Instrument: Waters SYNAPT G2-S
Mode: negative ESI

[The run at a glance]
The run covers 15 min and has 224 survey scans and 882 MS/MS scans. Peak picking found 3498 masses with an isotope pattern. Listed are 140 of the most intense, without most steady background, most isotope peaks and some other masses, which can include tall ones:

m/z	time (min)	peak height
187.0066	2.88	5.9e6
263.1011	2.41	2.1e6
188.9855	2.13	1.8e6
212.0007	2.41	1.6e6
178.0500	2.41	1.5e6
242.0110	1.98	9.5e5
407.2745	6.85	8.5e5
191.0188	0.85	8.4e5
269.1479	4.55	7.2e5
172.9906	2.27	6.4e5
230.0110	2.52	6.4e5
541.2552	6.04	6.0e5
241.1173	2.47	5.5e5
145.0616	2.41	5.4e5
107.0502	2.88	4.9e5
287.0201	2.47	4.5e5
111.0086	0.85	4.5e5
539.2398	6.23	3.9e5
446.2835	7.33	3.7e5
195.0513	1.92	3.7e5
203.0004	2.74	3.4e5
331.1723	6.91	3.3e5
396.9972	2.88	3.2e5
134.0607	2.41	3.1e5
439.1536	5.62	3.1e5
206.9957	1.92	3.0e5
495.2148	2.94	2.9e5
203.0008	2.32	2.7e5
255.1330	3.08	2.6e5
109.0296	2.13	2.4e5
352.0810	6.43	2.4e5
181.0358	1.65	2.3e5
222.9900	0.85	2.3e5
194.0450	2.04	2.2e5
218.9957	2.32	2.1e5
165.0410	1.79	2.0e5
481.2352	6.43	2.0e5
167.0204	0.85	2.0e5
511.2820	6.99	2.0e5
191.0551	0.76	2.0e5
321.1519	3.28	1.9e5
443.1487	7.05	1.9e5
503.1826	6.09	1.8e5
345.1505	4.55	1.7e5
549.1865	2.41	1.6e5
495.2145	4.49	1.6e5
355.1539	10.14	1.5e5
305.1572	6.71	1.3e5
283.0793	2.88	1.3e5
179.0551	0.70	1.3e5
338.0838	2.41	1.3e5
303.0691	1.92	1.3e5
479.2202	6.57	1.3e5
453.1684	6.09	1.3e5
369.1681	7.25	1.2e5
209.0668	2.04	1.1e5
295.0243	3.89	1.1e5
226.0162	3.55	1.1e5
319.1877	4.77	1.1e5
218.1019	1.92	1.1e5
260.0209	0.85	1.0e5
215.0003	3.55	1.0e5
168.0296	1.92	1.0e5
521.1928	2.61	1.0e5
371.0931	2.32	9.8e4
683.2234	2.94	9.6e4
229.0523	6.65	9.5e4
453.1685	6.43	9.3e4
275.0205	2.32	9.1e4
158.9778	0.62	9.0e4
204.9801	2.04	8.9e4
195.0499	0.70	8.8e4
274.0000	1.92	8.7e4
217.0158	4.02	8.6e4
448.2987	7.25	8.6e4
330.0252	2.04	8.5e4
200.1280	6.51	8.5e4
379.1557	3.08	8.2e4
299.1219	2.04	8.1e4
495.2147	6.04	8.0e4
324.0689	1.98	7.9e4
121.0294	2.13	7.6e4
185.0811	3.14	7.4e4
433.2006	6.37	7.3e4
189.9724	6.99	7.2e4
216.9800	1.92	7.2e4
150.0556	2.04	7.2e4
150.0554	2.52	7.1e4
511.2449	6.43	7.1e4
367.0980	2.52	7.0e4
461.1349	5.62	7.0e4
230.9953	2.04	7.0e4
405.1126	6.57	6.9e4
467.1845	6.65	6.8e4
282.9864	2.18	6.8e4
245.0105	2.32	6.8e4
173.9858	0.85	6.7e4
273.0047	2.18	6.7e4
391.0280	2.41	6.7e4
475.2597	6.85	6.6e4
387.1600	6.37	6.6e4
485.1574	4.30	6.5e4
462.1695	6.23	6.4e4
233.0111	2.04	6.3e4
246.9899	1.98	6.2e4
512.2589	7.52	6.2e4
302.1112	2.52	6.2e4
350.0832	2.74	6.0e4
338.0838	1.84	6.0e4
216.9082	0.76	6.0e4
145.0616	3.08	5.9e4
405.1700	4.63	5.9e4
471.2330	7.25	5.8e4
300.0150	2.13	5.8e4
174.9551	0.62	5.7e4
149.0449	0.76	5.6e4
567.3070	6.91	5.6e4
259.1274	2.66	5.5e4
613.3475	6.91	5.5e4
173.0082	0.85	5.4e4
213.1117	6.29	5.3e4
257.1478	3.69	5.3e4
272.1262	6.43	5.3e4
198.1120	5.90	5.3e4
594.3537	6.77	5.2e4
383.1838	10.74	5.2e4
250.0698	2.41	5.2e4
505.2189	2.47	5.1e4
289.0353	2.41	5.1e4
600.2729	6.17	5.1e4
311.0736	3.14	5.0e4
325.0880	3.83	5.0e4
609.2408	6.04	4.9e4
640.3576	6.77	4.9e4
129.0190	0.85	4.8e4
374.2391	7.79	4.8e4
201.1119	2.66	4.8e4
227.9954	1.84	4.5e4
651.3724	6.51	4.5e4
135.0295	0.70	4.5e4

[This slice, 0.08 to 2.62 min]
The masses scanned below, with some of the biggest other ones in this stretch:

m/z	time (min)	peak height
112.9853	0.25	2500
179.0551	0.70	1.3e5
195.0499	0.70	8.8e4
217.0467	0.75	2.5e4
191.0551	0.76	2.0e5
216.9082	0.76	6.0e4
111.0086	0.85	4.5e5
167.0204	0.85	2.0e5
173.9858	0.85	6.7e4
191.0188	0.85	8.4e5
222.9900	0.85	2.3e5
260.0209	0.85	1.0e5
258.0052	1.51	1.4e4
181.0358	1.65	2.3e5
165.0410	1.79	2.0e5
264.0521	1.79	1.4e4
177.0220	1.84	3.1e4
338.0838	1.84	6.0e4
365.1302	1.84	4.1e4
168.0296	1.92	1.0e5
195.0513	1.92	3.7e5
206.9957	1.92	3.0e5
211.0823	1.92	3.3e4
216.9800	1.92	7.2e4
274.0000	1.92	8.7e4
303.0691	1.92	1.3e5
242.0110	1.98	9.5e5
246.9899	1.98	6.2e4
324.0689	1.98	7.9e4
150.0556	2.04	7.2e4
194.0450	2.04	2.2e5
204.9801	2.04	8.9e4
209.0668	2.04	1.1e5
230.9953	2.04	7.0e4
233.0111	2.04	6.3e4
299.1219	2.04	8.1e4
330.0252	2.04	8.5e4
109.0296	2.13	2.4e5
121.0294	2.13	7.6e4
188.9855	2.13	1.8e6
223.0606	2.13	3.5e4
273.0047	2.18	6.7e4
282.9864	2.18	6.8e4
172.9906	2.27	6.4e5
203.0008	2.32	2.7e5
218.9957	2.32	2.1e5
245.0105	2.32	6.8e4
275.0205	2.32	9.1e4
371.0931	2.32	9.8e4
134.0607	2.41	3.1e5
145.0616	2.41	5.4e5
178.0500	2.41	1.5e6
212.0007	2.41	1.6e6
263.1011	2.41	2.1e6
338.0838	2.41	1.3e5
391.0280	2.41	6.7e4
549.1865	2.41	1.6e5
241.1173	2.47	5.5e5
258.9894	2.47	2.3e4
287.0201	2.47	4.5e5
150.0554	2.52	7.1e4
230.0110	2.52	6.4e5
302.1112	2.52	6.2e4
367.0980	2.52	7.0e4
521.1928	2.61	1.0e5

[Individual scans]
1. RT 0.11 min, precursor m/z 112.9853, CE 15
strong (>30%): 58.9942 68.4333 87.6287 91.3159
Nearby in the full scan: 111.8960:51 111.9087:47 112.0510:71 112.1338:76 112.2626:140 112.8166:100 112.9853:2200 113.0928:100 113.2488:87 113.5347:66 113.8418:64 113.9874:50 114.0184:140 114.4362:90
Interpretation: Ion formula probably C2F3O2-. A better scan would help confirm this. Much of the strong signal is not assigned to this ion.

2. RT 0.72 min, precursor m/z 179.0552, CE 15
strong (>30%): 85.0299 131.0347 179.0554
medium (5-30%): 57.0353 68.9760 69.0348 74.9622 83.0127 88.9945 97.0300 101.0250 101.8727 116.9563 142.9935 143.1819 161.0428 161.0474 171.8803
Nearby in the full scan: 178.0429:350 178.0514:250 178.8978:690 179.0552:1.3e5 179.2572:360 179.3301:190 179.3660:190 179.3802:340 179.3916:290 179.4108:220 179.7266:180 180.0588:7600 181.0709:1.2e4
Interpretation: Composition C6H11O6-; not identified further. Confidence 0.92.
Peaks:
  57.0353: C3H5O- loss of C3H6O5
  69.0348: C4H5O- loss of C2H6O5
  83.0127: C4H3O2-
  85.0299: C4H5O2- loss of C2H6O4
  97.0300: C5H5O2-
  101.0250: C4H5O3- loss of C2H6O3
  131.0347: C5H7O4- loss of CH4O2
  179.0554: C6H11O6- precursor

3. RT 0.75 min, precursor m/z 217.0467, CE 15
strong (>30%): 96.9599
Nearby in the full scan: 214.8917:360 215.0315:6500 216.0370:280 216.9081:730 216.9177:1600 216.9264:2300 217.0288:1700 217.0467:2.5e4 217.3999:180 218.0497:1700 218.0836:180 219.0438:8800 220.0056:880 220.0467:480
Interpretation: Reads as inorganic or metal-containing ion. Confidence 0.80.

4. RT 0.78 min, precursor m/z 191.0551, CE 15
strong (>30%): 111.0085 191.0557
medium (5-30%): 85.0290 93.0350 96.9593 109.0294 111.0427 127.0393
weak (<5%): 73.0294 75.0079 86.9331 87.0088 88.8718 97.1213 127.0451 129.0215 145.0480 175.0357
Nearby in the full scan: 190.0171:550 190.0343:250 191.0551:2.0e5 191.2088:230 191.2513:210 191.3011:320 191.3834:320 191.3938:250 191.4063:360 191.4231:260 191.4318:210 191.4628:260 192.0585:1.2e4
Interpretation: Composition C7H11O6-; not identified further. Confidence 0.93.
Peaks:
  73.0294: C3H5O2- loss of C4H6O4
  75.0079: C2H3O3- loss of C5H8O3
  85.0290: C4H5O2- loss of C3H6O4
  87.0088: C3H3O3- loss of C4H8O3
  93.0350: C6H5O-
  109.0294: C6H5O2-
  111.0085: C5H3O3-
  127.0393: C6H7O3- loss of CH2O2 + H2O
  191.0557: C7H11O6- precursor

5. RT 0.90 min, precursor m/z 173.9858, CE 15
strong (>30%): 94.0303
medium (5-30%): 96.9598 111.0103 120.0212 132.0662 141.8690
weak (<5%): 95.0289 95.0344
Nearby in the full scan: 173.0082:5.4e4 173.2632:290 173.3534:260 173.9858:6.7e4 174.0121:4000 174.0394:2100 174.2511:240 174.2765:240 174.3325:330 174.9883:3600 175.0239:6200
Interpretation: Ion C5H4NO4S-, likely [M-H]- of C5H5NO4S; structure open. Confidence 0.91.
Peaks:
  94.0303: C5H4NO- loss of SO3
  96.9598: HO4S- loss of C5H3N
  111.0103: C5H3O3- loss of HNOS

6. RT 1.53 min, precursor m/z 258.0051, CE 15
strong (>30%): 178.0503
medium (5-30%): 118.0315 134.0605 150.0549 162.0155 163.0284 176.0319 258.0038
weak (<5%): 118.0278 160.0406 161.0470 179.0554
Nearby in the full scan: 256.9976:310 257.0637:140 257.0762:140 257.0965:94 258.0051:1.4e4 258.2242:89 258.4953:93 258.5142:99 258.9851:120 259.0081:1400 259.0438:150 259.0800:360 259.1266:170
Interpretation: Ion C9H8NO6S-, likely [M-H]- of C9H9NO6S; structure open. Confidence 0.94.
Peaks:
  134.0605: C8H8NO- loss of CO5S
  150.0549: C8H8NO2- loss of CO4S
  160.0406: C9H6NO2- loss of H2O4S
  178.0503: C9H8NO3- loss of SO3

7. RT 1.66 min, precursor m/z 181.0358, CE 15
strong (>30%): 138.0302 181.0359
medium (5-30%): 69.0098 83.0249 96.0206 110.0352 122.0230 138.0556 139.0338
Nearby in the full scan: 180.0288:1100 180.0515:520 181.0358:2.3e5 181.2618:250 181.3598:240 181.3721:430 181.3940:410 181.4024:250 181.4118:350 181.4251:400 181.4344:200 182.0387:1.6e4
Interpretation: Tentative: 1-methyluric acid (C6H6N4O3, [M-H]-), Cn1c(O)nc2[nH]c(O)nc2c1=O, or a close isomer. Belongs to Imidazopyrimidines.
Peaks:
  69.0098: C2HN2O- loss of C4H4N2O2
  83.0249: C3H3N2O- loss of C3H2N2O2
  96.0206: C3H2N3O- loss of C3H3NO2
  110.0352: C4H4N3O- loss of C2HNO2
  138.0302: C5H4N3O2- loss of HNCO
  181.0359: C6H5N4O3- precursor

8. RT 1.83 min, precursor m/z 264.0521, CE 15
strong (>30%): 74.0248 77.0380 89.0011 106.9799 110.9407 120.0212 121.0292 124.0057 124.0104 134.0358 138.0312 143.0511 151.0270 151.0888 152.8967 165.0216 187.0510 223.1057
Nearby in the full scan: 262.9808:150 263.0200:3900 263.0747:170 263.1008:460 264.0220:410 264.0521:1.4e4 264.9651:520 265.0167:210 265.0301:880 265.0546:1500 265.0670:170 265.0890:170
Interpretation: Ion formula probably C12H10NO6-. A better scan would help confirm this. Much of the strong signal is not assigned to this ion.

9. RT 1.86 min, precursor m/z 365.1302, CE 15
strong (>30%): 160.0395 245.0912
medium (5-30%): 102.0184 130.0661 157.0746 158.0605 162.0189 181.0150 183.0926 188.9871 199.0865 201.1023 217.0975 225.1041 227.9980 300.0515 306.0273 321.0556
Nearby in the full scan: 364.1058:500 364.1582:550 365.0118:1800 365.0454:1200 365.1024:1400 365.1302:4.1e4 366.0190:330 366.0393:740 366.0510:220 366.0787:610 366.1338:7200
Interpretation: Unassigned.

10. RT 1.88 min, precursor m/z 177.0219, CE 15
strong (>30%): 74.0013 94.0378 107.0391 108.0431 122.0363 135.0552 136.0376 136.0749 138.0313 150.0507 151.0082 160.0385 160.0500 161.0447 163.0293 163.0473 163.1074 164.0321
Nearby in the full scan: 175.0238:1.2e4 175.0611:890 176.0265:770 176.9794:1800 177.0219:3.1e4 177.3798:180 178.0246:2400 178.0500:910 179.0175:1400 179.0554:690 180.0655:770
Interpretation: Ion formula probably C6H7O6-. What was isolated is the M+2 isotope of that ion.

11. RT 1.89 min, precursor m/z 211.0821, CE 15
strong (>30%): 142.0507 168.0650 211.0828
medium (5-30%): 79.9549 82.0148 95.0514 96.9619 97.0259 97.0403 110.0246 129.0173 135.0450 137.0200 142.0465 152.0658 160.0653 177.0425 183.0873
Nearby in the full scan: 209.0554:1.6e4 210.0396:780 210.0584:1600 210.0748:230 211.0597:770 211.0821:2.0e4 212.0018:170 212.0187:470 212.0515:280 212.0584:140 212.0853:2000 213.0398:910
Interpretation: Losses from the precursor: CO to 183.0873.

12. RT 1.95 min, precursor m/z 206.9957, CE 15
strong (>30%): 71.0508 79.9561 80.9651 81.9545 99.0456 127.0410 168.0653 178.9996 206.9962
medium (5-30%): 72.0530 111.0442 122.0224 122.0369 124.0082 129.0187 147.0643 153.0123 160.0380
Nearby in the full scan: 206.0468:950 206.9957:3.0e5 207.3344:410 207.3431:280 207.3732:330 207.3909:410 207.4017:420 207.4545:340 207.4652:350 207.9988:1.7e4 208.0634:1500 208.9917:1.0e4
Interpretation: Ion C6H7O6S-, likely [M-H]- of C6H8O6S; structure open. Confidence 0.80.
Peaks:
  71.0508: C4H7O- loss of C2O5S
  80.9651: HO3S- loss of C6H6O3
  99.0456: C5H7O2- loss of CO4S
  111.0442: C6H7O2- loss of O4S
  127.0410: C6H7O3- loss of SO3
  129.0187: C5H5O4- loss of CH2O2S
  206.9962: C6H7O6S- precursor

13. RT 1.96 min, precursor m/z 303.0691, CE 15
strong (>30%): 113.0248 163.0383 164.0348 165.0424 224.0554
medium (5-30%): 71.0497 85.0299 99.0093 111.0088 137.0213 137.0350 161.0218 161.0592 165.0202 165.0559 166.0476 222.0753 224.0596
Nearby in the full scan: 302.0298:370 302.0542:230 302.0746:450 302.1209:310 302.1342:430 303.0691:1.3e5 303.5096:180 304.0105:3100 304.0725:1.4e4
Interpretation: Ion formula probably C12H15O9-. A better scan would help confirm this.

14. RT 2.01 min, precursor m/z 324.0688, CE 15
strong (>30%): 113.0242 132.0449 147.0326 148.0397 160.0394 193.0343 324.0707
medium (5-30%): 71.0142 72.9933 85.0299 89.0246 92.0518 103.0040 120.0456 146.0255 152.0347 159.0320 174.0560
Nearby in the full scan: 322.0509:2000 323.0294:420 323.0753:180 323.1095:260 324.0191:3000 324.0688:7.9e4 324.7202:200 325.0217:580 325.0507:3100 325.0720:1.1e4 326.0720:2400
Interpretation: Tentative formulas, best first: C15H12F2NO5- 0.86. Top candidate: [M-H]- of C15H13F2NO5. If C15H12F2NO5-: assigned ions: 160.0394 C9H6NO2-, 152.0347 C7H6NO3-, 148.0397 C8H6NO2-, 132.0449 C8H6NO-, 113.0242 C5H5O3-, 103.0040 C3H3O4-, 89.0246 C3H5O3-, 85.0299 C4H5O2-, 72.9933 C2HO3-, 71.0142 C3H3O2-.

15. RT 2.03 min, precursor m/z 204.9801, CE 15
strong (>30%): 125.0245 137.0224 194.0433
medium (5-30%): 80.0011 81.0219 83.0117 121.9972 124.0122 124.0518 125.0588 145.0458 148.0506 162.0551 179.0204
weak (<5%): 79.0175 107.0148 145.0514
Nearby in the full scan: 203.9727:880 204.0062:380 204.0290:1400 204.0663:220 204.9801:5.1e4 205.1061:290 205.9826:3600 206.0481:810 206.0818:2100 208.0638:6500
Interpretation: Ion formula probably C6H5O6S-. A better scan would help confirm this. Much of the strong signal is not assigned to this ion.

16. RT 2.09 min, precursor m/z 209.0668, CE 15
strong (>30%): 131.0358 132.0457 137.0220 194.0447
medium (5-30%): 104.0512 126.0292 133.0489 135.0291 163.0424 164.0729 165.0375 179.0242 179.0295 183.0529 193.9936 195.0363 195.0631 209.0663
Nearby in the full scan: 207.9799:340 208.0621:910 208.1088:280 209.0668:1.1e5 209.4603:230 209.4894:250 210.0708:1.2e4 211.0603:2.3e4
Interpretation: Tentative formulas, best first: C8H9N4O3- 0.40.

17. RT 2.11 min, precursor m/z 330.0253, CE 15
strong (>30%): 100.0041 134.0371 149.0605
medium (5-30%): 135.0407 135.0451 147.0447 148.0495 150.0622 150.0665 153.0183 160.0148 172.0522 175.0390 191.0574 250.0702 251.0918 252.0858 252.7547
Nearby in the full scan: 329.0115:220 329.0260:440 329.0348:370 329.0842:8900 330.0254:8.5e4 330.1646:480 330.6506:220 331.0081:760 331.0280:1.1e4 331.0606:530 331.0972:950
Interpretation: Losses from the precursor: SO3 to 250.0702.

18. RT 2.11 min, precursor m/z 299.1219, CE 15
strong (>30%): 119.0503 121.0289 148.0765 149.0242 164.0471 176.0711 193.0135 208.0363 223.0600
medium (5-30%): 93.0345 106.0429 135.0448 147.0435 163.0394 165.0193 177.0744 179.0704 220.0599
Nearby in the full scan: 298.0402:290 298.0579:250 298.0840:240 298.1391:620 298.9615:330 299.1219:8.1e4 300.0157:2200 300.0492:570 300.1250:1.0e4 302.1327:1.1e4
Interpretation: Ion C13H19N2O6-, likely [M-H]- of C13H20N2O6; structure open. Confidence 0.82. Class: Carboxylic acids and derivatives. A better scan would help confirm this.
Peaks:
  93.0345: C6H5O-
  119.0503: C8H7O- loss of C5H12N2O5
  121.0289: C7H5O2- loss of C6H14N2O4
  135.0448: C8H7O2- loss of C5H12N2O4
  148.0765: C9H10NO- loss of C4H9NO5
  149.0242: C8H5O3- loss of C5H14N2O3
  163.0394: C9H7O3- loss of C4H12N2O3
  165.0193: C8H5O4- loss of C5H14N2O2
  176.0711: C10H10NO2- loss of C3H9NO4
  179.0704: C10H11O3- loss of C3H8N2O3
  220.0599: C11H10NO4-
  223.0600: C11H11O5- loss of C2H8N2O

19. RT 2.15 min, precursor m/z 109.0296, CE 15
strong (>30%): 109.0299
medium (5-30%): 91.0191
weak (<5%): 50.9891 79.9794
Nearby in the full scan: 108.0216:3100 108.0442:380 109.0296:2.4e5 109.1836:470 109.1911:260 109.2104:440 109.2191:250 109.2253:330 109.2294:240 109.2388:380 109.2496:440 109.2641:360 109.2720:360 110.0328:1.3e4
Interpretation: Composition C6H5O2-; not identified further. Possibly formed in the source.

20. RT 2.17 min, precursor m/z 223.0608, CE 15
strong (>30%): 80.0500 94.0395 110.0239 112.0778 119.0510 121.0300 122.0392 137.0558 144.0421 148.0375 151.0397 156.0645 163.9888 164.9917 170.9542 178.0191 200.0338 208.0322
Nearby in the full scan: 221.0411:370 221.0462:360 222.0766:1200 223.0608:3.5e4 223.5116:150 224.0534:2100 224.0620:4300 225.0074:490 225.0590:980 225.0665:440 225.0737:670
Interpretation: Losses from the precursor: C3H9N to 163.9888.

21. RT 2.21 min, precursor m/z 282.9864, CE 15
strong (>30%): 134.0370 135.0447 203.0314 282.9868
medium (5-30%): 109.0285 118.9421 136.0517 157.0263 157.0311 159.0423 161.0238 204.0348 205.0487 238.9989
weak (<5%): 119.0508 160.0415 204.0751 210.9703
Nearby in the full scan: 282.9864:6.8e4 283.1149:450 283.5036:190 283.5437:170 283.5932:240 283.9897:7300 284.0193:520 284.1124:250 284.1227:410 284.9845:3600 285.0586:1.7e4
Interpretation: Ion C9H8NaO7S-, likely [M+Na-2H]- of C9H10O7S; structure open. Another ion of the same compound would help confirm this. Confidence 0.78.
Peaks:
  119.0508: C8H7O- loss of CHNaO6S
  135.0447: C8H7O2- loss of CHNaO5S
  157.0263: C8H6NaO2- loss of CH2O5S
  159.0423: C8H8NaO2- loss of CO5S
  203.0314: C9H8NaO4- loss of SO3
  238.9989: C8H8NaO5S- loss of CO2
  282.9868: C9H8NaO7S- precursor

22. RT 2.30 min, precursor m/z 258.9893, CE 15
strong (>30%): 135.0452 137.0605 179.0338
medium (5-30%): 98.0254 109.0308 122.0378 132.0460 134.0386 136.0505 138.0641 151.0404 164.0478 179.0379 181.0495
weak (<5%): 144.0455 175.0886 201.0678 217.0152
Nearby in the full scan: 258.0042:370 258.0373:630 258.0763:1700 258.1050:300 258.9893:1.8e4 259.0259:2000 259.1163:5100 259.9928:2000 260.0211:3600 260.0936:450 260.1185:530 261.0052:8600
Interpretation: Ion formula probably C9H7O7S-. Confidence 0.51.
Peaks:
  109.0308: C6H5O2- loss of C3H2O5S
  135.0452: C8H7O2- loss of CO5S
  151.0404: C8H7O3- loss of CO4S
  179.0338: C9H7O4- loss of SO3

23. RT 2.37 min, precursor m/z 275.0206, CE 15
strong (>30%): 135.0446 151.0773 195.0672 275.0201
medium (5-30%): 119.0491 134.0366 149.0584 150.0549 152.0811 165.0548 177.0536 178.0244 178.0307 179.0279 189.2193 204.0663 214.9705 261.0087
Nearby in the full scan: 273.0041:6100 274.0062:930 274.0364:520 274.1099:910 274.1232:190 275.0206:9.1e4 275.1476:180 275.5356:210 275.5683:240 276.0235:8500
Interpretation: Ion C10H11O7S-, likely [M-H]- of C10H12O7S; structure open. A better scan would help confirm this. Confidence 0.70.
Peaks:
  119.0491: C8H7O- loss of C2H4O6S
  135.0446: C8H7O2- loss of C2H4O5S
  151.0773: C9H11O2- loss of CO5S
  165.0548: C9H9O3- loss of CH2O4S
  195.0672: C10H11O4- loss of SO3
  261.0087: C9H9O7S- loss of CH2
  275.0201: C10H11O7S- precursor

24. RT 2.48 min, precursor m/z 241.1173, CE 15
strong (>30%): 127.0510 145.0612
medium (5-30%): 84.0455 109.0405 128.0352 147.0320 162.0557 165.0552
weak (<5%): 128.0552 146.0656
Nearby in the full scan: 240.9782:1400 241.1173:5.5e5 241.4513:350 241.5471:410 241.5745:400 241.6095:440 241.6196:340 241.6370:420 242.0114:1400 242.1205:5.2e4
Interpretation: Ion C11H17N2O4-, likely [M-H]- of C11H18N2O4; structure open. Confidence 0.98. Class: Carboxylic acids and derivatives.
Structure candidates for C11H18N2O4 [M-H]-, most likely first:
  CCC=CCC(=O)NC(CCC(N)=O)C(=O)O (in silico) 0.12
  none of these 0.88
Peaks:
  84.0455: C4H6NO- loss of C7H11NO3
  109.0405: C5H5N2O- loss of C6H12O3
  127.0510: C5H7N2O2- loss of C6H10O2
  128.0352: C5H6NO3- loss of C6H11NO
  145.0612: C5H9N2O3- loss of C6H8O
  162.0557: C9H8NO2-
  165.0552: C9H9O3- loss of C2H8N2O

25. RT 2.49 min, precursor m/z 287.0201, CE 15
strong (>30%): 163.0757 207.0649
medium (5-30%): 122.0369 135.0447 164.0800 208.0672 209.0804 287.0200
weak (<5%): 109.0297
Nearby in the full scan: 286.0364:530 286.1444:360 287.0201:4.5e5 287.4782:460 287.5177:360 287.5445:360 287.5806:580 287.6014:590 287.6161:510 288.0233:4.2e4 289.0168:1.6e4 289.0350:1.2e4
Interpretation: Ion C11H11O7S-, likely [M-H]- of C11H12O7S; structure open. Confidence 0.84.
Structure candidates for C11H12O7S [M-H]-, most likely first:
  O=C1CCC(Cc2ccc(O)c(OS(=O)(=O)O)c2)O1 0.06
  O=C1CCC(Cc2ccc(OS(=O)(=O)O)c(O)c2)O1 0.05
  none of these 0.89
Peaks:
  109.0297: C6H5O2- loss of C5H6O5S
  135.0447: C8H7O2- loss of C3H4O5S
  163.0757: C10H11O2- loss of CO5S
  207.0649: C11H11O4- loss of SO3
  287.0200: C11H11O7S- precursor

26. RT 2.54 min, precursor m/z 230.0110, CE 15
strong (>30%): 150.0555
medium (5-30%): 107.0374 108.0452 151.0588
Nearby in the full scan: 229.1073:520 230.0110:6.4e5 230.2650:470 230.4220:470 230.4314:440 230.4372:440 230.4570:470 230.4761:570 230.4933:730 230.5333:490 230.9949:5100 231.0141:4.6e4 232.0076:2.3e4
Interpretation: Ion C8H8NO5S-, likely [M-H]- of C8H9NO5S; structure open. A better scan would help confirm this. Confidence 0.92.
Structure candidates for C8H9NO5S [M-H]-, most likely first:
  Paracetamol sulfate, CC(=O)Nc1ccc(OS(=O)(=O)O)cc1 0.29
  2-Hydroxyacetanilide sulfate, CC(=O)Nc1ccccc1OS(=O)(=O)O 0.03
  none of these 0.68
Peaks:
  108.0452: C6H6NO- loss of C2H2O4S
  150.0555: C8H8NO2- loss of SO3

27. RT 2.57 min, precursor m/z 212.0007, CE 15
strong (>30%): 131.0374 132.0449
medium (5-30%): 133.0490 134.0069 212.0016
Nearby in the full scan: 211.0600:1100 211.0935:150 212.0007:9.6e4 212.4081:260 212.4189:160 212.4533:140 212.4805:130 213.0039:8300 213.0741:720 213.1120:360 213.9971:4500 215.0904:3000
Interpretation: Tentatively Indoxyl sulfate, O=S(=O)(O)Oc1c[nH]c2ccccc12 (C8H7NO4S, [M-H]-). Confidence 0.56.
Structure candidates for C8H7NO4S [M-H]-, most likely first:
  Indoxyl sulfate, O=S(=O)(O)Oc1c[nH]c2ccccc12 0.56
  none of these 0.44
Peaks:
  132.0449: C8H6NO- loss of SO3
  134.0069: C7H4NS- loss of CH2O4
  212.0016: C8H6NO4S- precursor

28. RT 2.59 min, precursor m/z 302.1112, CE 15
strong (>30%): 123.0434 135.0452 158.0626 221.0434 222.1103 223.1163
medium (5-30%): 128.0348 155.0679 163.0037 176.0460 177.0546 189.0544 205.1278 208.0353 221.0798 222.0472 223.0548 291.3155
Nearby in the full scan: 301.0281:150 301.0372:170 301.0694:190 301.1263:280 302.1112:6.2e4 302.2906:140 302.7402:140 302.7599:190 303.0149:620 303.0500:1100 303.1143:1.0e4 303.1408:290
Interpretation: No annotation.

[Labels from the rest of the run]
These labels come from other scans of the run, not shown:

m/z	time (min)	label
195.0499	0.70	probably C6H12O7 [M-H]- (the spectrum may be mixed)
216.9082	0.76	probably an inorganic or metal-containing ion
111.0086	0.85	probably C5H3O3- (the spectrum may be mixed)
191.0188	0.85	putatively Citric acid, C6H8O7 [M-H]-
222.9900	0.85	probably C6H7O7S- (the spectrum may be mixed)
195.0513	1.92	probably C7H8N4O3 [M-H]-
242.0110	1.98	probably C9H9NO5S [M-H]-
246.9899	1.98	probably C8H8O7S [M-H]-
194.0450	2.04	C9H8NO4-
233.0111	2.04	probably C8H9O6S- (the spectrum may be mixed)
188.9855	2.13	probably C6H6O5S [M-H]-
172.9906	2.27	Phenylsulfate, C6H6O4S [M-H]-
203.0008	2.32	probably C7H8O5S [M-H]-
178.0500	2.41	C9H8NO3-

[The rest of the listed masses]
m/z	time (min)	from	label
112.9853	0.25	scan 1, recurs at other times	tentatively C2F3O2- (the spectrum may be mixed) (perhaps background, or a peak's tail)
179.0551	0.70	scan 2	C6H11O6-
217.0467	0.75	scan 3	probably an inorganic or metal-containing ion
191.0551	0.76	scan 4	C7H11O6-
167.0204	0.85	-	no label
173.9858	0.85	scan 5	probably C5H5NO4S [M-H]-
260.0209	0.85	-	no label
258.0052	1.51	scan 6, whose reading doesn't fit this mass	no label
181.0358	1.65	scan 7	tentatively 1-methyluric acid or an isomer, C6H6N4O3 [M-H]-
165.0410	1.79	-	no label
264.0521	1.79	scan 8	tentatively C12H10NO6- (the spectrum may be mixed)
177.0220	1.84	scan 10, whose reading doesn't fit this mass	no label
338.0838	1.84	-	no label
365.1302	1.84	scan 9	no label
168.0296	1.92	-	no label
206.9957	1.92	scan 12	probably C6H8O6S [M-H]-
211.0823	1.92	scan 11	no label
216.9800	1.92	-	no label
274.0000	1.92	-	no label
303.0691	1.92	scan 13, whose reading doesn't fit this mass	no label
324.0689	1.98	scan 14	no label
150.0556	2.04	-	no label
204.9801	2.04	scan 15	tentatively C6H5O6S- (the spectrum may be mixed)
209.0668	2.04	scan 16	no label
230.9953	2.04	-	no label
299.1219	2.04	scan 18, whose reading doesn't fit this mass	no label
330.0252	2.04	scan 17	no label
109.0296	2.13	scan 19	probably C6H5O2-
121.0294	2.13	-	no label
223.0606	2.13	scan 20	no label
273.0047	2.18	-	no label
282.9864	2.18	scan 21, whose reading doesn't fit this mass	no label
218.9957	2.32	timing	probably [M+HCOO]- of the molecule that gives 172.9906 (Phenylsulfate)
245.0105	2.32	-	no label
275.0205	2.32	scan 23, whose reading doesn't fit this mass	no label
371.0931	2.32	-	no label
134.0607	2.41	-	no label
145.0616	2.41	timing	probably an in-source fragment of the molecule that gives 241.1173 (C11H18N2O4)
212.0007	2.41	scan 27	tentatively Indoxyl sulfate, C8H7NO4S [M-H]-
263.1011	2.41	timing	probably [M+Na-2H]- of the molecule that gives 241.1173 (C11H18N2O4)
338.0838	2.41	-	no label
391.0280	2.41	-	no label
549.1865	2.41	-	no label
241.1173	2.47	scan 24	probably C11H18N2O4 [M-H]-
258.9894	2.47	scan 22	tentatively C9H7O7S-
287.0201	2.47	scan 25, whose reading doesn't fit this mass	no label
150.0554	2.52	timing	probably an in-source fragment of the molecule that gives 230.0110 (C8H9NO5S)
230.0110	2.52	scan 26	probably C8H9NO5S [M-H]-
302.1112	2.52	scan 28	no label
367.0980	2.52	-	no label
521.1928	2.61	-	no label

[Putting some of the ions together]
- At 2.27 min, 2 masses probably come from one molecule, Phenylsulfate (C6H6O4S): 172.9906 [M-H]- and 218.9957 [M+HCOO]-.
- At 2.47 min, 3 masses probably come from one molecule, C11H18N2O4: 241.1173 [M-H]-, 263.1011 [M+Na-2H]- and 145.0616 fragment.
- At 2.52 min, 2 masses probably come from one molecule, C8H9NO5S: 230.0110 [M-H]- and 150.0554 fragment.